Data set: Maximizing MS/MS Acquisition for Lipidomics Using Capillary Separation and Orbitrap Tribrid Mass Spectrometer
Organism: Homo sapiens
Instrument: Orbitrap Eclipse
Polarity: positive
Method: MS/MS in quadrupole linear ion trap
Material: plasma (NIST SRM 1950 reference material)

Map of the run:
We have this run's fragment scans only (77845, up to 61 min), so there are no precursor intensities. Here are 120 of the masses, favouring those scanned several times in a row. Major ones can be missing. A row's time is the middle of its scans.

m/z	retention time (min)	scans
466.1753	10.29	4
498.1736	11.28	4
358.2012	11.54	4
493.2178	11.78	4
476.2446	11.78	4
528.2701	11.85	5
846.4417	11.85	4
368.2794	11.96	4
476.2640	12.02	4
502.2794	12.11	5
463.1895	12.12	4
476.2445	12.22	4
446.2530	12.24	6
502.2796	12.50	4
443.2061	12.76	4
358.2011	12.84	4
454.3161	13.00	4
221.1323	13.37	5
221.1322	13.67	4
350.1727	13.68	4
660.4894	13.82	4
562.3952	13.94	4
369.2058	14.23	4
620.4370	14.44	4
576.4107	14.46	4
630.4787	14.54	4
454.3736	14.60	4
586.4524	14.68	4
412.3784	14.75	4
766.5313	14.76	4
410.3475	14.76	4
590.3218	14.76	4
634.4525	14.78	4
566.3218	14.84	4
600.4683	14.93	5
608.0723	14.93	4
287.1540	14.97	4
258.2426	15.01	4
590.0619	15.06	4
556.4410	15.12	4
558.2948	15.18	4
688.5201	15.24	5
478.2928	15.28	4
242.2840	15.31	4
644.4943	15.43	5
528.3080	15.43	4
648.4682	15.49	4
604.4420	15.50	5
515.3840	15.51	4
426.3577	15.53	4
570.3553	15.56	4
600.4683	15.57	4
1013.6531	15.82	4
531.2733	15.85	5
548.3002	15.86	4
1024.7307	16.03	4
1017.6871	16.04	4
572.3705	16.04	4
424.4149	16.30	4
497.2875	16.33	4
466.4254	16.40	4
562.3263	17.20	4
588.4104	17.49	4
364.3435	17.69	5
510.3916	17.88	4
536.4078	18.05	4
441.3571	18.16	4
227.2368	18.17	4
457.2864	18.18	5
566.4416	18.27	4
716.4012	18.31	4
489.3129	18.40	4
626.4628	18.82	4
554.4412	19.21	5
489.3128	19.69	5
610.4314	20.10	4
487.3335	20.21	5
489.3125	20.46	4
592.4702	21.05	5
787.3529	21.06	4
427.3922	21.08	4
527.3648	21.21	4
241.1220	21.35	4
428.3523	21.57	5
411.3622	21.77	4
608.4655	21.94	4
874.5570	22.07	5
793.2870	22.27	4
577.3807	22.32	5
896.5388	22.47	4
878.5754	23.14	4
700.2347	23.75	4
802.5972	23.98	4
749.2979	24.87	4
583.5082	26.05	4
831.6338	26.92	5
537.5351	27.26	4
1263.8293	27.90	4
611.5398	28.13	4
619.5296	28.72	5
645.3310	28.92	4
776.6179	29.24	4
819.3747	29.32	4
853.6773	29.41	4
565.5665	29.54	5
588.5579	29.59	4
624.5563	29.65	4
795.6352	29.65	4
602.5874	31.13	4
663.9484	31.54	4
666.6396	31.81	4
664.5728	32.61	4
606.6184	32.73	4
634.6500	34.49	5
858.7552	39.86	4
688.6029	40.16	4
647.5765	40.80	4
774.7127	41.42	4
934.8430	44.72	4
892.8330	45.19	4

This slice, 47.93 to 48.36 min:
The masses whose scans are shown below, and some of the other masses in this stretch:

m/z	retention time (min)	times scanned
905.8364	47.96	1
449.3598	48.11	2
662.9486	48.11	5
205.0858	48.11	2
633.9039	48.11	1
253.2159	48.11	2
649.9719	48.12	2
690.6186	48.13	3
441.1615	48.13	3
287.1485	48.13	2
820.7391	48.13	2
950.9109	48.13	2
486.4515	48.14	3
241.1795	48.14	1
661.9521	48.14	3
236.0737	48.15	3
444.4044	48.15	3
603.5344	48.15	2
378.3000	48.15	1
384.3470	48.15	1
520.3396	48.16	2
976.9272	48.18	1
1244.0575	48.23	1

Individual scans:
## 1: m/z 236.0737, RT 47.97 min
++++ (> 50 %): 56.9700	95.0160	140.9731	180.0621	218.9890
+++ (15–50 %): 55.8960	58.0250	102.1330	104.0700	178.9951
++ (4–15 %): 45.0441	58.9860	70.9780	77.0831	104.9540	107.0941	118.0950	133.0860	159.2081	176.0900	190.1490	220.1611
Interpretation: Unknown.

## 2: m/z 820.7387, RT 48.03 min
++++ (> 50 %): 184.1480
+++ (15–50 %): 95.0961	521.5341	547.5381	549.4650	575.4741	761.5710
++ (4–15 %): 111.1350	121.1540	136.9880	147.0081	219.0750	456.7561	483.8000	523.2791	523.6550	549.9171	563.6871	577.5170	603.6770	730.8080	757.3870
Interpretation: Ion formula probably C51H98NO6+. Much of the strong signal is not assigned to this ion.

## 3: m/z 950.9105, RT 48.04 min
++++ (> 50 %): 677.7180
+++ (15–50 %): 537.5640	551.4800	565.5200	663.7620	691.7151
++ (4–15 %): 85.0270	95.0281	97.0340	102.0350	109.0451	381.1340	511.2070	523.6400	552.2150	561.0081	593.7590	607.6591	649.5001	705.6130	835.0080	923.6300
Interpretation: Composition C60H120NO6+; not identified further.

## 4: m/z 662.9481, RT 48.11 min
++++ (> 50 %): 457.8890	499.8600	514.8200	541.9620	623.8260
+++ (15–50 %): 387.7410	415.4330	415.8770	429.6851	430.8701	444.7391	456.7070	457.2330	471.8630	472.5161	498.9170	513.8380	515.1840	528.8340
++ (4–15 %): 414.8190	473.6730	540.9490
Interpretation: Reads as inorganic or metal-containing ion. Confidence 0.65.

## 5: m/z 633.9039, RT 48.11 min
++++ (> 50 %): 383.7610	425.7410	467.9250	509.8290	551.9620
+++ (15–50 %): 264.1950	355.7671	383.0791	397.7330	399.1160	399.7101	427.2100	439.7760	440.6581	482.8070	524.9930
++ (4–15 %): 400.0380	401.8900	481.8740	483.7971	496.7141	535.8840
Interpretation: Reads as inorganic or metal-containing ion. Confidence 0.65.

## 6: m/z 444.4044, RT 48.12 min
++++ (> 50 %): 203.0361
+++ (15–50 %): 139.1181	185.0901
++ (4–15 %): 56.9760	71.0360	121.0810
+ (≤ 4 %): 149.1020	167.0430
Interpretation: Composition C26H54NO4+; not identified further. This scan alone may not settle the call.

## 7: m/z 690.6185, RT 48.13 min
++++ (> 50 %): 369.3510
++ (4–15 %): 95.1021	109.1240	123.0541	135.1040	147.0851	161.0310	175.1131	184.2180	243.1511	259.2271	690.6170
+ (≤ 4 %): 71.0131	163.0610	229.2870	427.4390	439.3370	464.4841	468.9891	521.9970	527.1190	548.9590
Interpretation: Level 3: CE 20:4 | C47H76O2 | [M+NH4]+. Double-bond position and branching are not determined.
Peaks: 690.6170 precursor | 369.3510 C27H45+

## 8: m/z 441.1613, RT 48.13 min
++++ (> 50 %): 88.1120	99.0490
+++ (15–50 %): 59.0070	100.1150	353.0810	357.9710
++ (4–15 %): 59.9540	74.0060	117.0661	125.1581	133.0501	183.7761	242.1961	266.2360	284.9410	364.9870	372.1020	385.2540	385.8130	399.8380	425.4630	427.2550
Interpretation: Not annotated.

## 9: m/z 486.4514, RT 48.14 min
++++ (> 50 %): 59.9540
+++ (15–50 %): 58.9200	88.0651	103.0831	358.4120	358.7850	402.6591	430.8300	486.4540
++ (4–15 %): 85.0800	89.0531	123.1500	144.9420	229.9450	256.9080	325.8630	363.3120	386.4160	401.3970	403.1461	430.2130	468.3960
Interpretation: Ion formula probably C29H60NO4+. This scan alone may not settle the call. Much of the strong signal is not assigned to this ion.

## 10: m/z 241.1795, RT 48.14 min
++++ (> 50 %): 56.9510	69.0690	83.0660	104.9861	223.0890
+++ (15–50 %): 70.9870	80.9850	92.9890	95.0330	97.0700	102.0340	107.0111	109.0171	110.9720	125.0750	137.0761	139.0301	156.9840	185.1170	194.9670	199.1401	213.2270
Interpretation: Neutral losses: C4H8 to 185.1170.

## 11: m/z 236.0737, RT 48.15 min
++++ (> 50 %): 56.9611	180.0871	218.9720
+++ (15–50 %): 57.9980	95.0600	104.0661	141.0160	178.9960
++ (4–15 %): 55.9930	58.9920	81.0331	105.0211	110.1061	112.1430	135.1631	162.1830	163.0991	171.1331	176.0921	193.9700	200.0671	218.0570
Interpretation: Unassigned.

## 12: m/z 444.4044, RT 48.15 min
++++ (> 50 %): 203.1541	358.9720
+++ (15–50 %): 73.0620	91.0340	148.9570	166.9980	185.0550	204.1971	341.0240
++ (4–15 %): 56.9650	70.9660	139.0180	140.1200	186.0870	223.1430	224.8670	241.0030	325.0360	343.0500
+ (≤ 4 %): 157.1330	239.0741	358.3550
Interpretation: Ion formula probably C26H54NO4+. Much of the strong signal is not assigned to this ion.

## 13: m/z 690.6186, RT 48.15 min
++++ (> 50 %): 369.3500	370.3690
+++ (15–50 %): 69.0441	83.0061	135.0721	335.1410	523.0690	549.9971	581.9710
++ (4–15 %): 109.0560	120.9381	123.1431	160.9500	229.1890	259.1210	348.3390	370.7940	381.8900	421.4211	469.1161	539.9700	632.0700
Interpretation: cholesteryl ester; CE 20:4; C47H76O2; [M+NH4]+.
Peaks: 369.3500 C27H45+

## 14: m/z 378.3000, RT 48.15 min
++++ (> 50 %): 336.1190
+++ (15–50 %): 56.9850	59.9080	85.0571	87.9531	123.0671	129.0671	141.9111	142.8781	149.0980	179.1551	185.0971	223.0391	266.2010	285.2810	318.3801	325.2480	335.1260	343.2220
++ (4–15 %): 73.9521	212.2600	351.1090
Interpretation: Ion formula probably C23H40NO3+.

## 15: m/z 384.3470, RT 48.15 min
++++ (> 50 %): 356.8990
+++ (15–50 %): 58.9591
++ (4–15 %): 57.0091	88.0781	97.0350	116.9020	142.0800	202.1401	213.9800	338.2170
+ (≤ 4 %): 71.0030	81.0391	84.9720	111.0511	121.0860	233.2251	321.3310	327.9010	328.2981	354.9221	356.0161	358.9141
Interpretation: Ion formula probably C23H46NO3+. Much of the strong signal is not assigned to this ion.

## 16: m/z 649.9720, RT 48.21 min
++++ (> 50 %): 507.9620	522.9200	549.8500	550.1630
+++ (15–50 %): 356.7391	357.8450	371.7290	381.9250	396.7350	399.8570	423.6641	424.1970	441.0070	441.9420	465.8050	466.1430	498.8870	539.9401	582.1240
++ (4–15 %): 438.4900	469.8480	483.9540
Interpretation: Reads as inorganic or metal-containing ion. Confidence 0.65.

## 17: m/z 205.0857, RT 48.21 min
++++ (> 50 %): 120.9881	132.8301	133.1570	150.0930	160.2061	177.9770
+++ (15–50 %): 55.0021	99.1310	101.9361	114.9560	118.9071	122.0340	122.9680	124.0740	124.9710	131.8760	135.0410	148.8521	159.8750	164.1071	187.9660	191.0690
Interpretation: No annotation.

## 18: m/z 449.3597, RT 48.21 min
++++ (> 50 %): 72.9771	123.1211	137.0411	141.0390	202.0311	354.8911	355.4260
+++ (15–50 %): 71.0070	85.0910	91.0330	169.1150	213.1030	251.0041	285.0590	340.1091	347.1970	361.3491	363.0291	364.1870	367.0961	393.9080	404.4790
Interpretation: Ion formula probably C26H50NaO4+. This ion alone may not settle the call. Much of the strong signal is not assigned to this ion.

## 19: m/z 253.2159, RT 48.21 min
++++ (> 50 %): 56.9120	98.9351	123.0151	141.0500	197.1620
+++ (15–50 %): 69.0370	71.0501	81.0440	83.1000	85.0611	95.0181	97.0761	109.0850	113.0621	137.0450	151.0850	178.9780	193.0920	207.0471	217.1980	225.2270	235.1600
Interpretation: Unassigned.

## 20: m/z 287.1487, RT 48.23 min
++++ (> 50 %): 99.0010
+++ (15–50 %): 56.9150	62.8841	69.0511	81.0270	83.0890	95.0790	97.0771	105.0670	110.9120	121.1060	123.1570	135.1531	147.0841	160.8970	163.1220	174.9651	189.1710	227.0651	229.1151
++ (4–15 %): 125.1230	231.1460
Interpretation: Neutral losses: H3PO4 to 189.1710.

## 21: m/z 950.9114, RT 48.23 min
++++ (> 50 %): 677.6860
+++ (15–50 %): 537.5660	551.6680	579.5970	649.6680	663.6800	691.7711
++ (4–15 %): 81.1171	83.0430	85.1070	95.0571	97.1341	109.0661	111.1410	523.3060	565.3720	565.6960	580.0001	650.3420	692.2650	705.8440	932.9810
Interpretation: Ion formula probably C60H120NO6+.

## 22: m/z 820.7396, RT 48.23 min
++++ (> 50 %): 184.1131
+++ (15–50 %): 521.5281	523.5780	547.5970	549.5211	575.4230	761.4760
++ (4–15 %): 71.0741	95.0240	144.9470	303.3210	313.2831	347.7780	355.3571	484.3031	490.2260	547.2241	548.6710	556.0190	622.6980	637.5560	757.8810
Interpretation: Ion formula probably C51H98NO6+.

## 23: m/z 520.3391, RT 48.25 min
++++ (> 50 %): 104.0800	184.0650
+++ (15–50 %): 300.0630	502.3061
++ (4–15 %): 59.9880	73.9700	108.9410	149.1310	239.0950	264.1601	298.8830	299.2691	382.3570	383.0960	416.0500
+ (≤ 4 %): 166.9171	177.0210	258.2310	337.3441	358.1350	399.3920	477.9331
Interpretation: Ion formula probably C26H51NO7P+. Confidence 0.54.

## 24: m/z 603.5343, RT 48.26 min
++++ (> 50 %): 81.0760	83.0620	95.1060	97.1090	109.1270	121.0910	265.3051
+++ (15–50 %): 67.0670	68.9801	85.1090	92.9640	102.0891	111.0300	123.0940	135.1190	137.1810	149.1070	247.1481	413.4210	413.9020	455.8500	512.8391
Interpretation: Ion formula probably C39H71O4+.

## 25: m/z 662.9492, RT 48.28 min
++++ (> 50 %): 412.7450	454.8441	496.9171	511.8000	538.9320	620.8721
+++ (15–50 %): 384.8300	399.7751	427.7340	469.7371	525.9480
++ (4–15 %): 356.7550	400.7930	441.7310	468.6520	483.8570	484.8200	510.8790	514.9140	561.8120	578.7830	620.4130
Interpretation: Reads as inorganic or metal-containing ion. Confidence 0.65.

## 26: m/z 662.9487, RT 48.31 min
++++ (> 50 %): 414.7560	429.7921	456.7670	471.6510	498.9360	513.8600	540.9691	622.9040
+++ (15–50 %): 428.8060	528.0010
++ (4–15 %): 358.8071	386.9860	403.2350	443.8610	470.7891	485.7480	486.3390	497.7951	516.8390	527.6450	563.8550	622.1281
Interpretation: Reads as inorganic or metal-containing ion. Confidence 0.65.

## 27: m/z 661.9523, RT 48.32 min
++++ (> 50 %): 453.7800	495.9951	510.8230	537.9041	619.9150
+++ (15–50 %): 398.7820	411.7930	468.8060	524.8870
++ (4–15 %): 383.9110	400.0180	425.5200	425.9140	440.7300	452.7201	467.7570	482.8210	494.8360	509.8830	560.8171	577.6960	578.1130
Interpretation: Reads as inorganic or metal-containing ion. Confidence 0.65.

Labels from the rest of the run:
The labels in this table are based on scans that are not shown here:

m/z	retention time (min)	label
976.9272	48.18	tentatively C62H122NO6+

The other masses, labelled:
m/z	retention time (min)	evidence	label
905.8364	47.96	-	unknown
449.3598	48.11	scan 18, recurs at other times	tentatively C26H50NaO4+ (the spectrum may be mixed) (perhaps background, or a peak's tail)
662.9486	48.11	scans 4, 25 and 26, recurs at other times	probably an inorganic or metal-containing ion (perhaps background, or a peak's tail)
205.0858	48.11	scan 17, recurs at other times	unknown (perhaps background, or a peak's tail)
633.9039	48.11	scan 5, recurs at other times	probably an inorganic or metal-containing ion (perhaps background, or a peak's tail)
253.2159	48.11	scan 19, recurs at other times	unknown (perhaps background, or a peak's tail)
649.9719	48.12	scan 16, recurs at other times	probably an inorganic or metal-containing ion (perhaps background, or a peak's tail)
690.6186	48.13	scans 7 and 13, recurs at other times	CE 20:4, C47H76O2 [M+NH4]+ (perhaps background, or a peak's tail)
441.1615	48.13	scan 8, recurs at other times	unknown (perhaps background, or a peak's tail)
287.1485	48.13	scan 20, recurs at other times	unknown (perhaps background, or a peak's tail)
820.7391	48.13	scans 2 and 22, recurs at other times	tentatively C51H98NO6+ (the spectrum may be mixed) (perhaps background, or a peak's tail)
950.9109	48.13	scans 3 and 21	probably C60H120NO6+
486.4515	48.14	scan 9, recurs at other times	tentatively C29H60NO4+ (the spectrum may be mixed) (perhaps background, or a peak's tail)
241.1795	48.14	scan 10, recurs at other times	unknown (perhaps background, or a peak's tail)
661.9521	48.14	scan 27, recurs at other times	probably an inorganic or metal-containing ion (perhaps background, or a peak's tail)
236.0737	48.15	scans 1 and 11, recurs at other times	unknown (perhaps background, or a peak's tail)
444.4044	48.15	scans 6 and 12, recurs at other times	probably C26H54NO4+ (perhaps background, or a peak's tail)
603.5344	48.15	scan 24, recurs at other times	tentatively C39H71O4+ (perhaps background, or a peak's tail)
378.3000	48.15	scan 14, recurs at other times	tentatively C23H40NO3+ (perhaps background, or a peak's tail)
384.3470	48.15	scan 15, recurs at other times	tentatively C23H46NO3+ (the spectrum may be mixed) (perhaps background, or a peak's tail)
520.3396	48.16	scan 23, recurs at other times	tentatively C26H51NO7P+ (perhaps background, or a peak's tail)
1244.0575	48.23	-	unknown